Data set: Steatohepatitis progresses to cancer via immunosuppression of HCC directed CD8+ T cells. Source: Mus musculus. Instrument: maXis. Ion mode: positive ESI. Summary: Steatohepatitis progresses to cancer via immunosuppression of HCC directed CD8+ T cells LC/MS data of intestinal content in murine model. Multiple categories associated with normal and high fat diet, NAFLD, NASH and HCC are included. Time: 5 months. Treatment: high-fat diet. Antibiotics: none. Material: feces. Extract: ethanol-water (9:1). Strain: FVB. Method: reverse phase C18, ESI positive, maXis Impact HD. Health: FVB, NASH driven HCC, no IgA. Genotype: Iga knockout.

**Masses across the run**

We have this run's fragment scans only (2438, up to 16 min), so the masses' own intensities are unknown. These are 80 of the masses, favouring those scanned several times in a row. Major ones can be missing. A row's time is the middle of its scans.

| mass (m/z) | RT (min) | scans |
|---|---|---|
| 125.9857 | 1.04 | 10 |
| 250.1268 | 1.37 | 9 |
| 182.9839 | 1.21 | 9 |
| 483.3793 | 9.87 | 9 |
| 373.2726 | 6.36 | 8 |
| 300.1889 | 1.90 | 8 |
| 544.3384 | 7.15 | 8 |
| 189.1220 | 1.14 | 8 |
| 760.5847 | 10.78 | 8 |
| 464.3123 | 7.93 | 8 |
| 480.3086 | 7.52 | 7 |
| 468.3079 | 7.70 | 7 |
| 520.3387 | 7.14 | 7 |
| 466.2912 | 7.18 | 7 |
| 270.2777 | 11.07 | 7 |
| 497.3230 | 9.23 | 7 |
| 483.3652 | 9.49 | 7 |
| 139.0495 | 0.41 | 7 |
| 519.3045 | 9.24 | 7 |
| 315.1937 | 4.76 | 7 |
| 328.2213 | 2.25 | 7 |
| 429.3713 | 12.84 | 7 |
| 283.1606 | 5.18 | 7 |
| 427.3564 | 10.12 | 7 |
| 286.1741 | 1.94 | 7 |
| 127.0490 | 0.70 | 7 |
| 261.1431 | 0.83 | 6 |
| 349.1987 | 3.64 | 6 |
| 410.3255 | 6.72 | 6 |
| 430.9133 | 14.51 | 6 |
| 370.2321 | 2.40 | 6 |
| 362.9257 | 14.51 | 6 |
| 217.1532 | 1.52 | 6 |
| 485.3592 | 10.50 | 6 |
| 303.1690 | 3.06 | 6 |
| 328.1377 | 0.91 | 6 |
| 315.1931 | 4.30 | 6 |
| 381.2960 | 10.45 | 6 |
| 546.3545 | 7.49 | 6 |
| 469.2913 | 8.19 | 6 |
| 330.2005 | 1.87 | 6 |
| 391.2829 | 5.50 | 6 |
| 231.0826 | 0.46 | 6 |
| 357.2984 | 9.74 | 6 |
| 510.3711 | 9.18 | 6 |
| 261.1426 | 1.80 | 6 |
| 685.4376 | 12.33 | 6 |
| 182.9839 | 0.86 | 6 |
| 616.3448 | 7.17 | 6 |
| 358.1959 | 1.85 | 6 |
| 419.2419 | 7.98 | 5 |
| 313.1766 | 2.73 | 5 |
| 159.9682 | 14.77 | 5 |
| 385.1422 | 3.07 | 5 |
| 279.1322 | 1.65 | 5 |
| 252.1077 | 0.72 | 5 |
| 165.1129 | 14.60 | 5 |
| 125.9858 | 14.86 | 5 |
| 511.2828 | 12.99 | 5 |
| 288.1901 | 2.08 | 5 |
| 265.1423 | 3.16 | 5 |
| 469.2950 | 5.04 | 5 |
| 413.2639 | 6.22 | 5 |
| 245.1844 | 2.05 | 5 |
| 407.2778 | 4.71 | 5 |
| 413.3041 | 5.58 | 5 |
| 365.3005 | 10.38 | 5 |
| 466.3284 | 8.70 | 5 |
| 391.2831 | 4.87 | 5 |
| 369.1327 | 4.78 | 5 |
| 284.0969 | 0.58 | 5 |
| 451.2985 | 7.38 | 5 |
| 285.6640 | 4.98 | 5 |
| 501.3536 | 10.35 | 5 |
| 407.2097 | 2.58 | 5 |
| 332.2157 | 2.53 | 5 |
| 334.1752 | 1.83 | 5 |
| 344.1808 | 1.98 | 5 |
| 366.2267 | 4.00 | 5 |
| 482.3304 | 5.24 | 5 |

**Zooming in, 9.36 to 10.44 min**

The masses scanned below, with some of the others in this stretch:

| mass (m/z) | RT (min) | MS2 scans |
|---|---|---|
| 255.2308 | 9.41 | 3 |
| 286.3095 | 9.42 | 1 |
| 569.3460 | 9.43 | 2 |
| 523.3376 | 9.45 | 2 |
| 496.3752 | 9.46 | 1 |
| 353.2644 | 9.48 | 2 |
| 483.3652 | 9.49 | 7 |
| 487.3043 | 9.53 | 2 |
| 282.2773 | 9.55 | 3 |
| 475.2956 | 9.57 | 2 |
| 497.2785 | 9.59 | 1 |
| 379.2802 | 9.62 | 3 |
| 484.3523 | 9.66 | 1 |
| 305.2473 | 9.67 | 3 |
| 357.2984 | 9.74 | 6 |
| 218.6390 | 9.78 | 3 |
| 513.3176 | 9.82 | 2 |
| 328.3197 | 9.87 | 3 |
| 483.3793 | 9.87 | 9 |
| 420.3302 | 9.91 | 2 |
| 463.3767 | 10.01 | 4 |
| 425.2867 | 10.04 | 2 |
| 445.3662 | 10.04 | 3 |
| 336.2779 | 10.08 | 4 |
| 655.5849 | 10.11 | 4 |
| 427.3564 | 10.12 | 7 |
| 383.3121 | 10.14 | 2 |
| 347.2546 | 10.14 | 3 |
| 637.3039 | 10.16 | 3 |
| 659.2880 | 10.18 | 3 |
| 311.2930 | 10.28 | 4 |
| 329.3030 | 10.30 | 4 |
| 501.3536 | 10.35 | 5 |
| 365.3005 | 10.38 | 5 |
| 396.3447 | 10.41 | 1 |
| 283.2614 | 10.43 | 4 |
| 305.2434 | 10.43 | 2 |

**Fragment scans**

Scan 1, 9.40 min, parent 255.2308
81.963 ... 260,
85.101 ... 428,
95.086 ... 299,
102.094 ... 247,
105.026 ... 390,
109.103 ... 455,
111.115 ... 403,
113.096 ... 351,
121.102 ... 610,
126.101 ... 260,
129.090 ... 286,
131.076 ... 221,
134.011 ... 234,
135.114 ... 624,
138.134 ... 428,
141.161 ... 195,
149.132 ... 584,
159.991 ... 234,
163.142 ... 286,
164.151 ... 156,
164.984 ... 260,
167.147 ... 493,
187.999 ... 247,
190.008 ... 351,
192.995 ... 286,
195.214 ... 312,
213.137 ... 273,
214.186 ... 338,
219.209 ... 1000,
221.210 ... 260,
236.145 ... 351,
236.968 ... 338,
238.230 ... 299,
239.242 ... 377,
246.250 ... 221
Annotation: The ion is C16H31O2+. Much of the strong signal is not assigned to this ion.

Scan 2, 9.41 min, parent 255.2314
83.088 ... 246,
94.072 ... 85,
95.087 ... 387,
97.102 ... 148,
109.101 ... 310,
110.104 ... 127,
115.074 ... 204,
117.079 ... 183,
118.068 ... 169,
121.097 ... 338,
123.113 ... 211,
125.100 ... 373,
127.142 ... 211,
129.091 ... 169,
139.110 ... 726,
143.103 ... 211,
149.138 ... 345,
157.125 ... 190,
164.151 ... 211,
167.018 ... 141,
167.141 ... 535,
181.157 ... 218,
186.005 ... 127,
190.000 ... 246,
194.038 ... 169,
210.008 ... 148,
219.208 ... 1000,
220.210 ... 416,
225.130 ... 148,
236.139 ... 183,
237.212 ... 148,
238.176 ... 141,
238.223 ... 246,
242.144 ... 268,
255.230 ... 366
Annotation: Tentative composition C16H31O2+. Much of the strong signal is not assigned to this ion.

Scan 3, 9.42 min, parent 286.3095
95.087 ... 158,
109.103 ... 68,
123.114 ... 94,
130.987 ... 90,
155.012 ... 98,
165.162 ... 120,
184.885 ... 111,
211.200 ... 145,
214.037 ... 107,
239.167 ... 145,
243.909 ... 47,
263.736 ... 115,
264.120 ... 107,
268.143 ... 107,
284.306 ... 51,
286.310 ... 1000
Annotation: Tentative composition C18H40NO+. A better scan would help confirm this.

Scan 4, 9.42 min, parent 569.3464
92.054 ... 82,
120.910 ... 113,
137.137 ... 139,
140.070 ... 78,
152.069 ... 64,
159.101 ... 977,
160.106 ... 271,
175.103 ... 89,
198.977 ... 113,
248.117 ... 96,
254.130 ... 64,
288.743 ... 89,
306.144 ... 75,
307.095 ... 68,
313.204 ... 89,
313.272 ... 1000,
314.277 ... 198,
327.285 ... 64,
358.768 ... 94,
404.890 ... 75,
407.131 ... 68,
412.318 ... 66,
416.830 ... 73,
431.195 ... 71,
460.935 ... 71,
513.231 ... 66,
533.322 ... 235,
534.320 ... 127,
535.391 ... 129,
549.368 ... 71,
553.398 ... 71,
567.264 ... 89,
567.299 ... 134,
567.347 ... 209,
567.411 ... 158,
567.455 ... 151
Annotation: C27H54O10P+; most likely C27H53O10P as [M+H]+. No structure assigned. Class: Glycerophospholipids. A better scan would help confirm this.

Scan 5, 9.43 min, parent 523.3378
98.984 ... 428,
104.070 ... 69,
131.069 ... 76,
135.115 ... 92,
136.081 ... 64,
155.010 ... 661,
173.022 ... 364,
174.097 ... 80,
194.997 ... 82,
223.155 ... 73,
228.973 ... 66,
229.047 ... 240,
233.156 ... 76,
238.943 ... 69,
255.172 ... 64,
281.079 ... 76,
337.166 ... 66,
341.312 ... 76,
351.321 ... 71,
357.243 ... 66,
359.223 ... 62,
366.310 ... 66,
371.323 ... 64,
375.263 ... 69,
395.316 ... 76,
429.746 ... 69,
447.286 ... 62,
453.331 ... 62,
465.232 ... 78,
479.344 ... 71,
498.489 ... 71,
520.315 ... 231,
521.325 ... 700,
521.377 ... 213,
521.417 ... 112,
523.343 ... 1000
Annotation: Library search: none. No confident formula. Fragments with one fitting formula: 104.070 C4H10NO2+.

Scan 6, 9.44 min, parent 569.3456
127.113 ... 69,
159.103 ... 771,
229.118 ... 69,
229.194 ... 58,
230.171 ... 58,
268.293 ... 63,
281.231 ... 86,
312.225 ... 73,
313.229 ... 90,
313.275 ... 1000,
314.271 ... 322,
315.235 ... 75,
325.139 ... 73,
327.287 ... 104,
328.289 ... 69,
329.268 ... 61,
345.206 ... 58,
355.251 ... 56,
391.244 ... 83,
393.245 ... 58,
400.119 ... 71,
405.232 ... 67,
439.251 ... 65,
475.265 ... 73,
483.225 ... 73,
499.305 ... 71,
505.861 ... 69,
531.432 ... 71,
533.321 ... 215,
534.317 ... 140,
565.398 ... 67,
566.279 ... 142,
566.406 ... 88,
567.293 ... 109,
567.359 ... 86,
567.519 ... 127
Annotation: C27H54O10P+; most likely C27H53O10P as [M+H]+. No structure assigned. A better scan would help confirm this.

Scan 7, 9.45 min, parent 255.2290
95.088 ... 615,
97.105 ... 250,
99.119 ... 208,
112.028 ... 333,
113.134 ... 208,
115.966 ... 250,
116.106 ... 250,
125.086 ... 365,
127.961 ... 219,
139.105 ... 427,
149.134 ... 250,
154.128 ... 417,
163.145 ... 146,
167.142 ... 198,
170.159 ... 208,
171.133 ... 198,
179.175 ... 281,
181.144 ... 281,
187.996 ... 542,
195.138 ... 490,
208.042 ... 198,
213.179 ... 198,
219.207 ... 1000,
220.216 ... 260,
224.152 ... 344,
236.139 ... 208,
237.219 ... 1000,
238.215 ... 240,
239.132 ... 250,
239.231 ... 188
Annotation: The ion is C16H31O2+. A better scan would help confirm this. Much of the strong signal is not assigned to this ion.

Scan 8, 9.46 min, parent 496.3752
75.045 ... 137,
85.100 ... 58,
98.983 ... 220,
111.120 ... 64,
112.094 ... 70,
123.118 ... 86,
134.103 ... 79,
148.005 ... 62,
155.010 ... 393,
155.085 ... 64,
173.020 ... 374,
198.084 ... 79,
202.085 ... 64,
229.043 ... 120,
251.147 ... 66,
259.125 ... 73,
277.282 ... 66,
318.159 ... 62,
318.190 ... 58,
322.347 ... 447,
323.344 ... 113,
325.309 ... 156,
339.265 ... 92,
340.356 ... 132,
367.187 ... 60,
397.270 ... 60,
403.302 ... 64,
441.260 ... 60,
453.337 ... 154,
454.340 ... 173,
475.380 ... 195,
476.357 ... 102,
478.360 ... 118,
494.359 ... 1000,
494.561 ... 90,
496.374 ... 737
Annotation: Tentative composition C25H55NO6P+.

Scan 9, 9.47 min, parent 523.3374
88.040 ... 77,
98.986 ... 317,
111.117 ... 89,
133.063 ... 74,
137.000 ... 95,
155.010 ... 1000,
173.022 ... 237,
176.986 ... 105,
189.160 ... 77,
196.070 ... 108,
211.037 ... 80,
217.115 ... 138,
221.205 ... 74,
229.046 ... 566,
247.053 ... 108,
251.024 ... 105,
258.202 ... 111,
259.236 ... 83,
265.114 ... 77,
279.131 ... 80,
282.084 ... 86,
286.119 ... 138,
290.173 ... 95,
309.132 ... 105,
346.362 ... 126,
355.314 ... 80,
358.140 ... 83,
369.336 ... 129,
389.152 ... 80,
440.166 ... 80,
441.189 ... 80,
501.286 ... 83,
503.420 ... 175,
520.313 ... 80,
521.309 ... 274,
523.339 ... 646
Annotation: Tentative composition C26H52O8P+.

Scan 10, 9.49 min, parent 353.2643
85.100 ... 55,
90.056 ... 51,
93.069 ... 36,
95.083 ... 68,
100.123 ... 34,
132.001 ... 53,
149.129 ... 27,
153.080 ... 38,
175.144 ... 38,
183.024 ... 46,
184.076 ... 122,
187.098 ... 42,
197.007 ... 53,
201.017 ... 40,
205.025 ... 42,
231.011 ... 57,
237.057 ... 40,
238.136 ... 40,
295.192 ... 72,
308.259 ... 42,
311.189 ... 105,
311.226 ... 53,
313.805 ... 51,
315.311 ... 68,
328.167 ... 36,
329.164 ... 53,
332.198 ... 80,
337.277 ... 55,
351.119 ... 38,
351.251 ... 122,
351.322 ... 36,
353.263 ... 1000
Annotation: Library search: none. No confident formula. Fragments with one fitting formula: 90.056 C3H8NO2+, 85.100 C6H13+.

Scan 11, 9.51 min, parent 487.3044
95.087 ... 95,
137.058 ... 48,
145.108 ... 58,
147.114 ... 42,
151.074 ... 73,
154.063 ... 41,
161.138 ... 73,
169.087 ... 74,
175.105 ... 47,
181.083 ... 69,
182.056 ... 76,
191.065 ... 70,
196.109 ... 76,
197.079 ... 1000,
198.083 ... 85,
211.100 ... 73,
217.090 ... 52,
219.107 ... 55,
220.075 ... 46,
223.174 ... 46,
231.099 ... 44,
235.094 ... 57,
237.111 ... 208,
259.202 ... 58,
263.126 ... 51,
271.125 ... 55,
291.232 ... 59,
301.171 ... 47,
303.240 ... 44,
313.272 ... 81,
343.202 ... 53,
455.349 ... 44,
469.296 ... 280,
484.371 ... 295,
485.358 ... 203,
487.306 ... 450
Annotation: Tentative composition C29H43O6+.

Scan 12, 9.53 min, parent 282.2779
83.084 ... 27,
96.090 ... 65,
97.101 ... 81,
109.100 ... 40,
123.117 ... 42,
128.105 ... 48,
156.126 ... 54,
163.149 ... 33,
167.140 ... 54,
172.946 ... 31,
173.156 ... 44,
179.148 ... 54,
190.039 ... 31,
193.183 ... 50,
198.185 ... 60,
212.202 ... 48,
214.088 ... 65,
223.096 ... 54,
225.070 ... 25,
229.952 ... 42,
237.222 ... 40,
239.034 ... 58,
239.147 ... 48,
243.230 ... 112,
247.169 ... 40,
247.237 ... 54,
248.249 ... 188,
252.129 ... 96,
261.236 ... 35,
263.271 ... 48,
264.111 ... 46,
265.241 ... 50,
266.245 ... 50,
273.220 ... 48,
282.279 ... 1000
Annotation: Tentative composition C18H36NO+.

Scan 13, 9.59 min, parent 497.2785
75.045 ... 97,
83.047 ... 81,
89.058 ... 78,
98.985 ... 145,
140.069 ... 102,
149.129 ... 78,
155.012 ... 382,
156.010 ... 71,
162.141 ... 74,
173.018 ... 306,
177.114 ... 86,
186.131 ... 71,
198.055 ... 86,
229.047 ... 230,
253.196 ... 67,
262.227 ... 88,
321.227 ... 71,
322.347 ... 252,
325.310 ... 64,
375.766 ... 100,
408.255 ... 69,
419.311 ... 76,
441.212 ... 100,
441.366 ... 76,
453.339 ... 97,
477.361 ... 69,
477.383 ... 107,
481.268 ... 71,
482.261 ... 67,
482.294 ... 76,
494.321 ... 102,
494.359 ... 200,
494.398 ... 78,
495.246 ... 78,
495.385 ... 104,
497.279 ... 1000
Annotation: The ion is C28H43NaO4P+. Another ion of the same compound would help confirm this.

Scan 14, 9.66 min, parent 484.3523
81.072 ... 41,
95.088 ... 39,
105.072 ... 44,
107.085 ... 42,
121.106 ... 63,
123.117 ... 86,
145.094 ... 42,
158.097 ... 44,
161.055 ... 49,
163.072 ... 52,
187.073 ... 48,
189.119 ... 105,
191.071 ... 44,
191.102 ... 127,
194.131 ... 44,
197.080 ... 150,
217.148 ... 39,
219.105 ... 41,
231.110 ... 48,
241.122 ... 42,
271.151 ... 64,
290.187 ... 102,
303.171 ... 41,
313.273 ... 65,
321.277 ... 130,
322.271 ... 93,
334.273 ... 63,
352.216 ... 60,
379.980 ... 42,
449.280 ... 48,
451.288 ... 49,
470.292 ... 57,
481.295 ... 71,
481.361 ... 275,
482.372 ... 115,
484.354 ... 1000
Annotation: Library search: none. No confident formula. Fragments with one fitting formula: 158.097 C11H12N+, 123.117 C9H15+.

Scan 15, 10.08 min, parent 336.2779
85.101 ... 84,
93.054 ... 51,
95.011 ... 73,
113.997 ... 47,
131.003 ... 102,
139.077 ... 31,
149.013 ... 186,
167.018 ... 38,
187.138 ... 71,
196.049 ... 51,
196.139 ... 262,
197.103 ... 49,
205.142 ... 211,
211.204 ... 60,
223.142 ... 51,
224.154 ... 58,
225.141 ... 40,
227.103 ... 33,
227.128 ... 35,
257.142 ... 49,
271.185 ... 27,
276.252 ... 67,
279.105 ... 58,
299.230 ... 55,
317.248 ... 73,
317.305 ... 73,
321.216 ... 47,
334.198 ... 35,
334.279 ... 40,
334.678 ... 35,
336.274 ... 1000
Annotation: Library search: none. No confident formula. Fragments with one fitting formula: 93.054 C3H9O3+, 85.101 C6H13+.

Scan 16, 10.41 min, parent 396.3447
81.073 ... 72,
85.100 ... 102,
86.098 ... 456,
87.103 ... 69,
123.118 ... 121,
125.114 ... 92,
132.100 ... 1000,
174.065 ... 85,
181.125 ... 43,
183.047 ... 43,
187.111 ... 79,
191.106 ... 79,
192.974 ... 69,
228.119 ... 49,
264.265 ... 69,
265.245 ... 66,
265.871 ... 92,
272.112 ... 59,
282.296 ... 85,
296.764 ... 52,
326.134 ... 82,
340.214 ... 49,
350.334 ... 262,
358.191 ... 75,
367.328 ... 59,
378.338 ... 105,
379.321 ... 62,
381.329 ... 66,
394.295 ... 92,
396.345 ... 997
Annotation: C24H46NO3+; most likely C24H45NO3 as [M+H]+. No structure assigned. Class: Carboxylic acids and derivatives.

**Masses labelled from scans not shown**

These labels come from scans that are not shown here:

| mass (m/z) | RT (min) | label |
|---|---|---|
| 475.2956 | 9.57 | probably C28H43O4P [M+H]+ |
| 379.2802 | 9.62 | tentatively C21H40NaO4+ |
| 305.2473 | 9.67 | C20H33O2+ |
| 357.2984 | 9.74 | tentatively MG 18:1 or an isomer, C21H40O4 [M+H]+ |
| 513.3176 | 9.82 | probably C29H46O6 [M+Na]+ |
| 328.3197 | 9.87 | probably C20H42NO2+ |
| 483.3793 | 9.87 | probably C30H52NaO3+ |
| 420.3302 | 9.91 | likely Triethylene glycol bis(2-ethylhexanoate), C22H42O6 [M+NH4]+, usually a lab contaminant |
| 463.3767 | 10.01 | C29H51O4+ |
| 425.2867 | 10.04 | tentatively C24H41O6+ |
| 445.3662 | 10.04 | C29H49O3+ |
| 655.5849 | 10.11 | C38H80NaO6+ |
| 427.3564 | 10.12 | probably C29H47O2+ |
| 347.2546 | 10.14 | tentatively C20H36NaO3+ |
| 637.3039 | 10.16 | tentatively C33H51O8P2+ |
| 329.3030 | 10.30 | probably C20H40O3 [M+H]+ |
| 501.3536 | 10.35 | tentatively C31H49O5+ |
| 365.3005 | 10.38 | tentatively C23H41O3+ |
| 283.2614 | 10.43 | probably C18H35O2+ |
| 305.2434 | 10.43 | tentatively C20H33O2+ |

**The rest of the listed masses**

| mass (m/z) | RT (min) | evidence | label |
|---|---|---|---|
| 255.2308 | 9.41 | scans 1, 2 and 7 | probably C16H31O2+ (the spectrum may be mixed) |
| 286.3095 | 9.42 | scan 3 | tentatively C18H40NO+ |
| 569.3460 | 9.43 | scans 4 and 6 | probably C27H53O10P [M+H]+ |
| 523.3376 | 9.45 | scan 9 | tentatively C26H52O8P+ |
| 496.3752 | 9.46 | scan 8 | tentatively C25H55NO6P+ |
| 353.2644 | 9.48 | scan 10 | unassigned |
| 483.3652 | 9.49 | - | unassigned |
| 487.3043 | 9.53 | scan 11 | tentatively C29H43O6+ |
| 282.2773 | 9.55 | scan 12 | tentatively C18H36NO+ |
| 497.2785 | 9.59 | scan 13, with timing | probably [M+Na]+ of the molecule that gives 475.2956 (C28H43O4P) |
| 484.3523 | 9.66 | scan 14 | unassigned |
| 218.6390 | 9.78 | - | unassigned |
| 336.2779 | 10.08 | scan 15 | unassigned |
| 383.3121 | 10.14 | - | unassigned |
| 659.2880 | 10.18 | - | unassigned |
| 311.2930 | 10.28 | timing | probably [M+H-H2O]+ of the molecule that gives 329.3030 (C20H40O3) |
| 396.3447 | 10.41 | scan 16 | probably C24H45NO3 [M+H]+ |

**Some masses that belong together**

- At 9.57 min, 2 masses probably come from one molecule, C28H43O4P: 475.2956 [M+H]+ and 497.2785 [M+Na]+.
- At 10.30 min, 2 masses probably come from one molecule, C20H40O3: 329.3030 [M+H]+ and 311.2930 [M+H-H2O]+.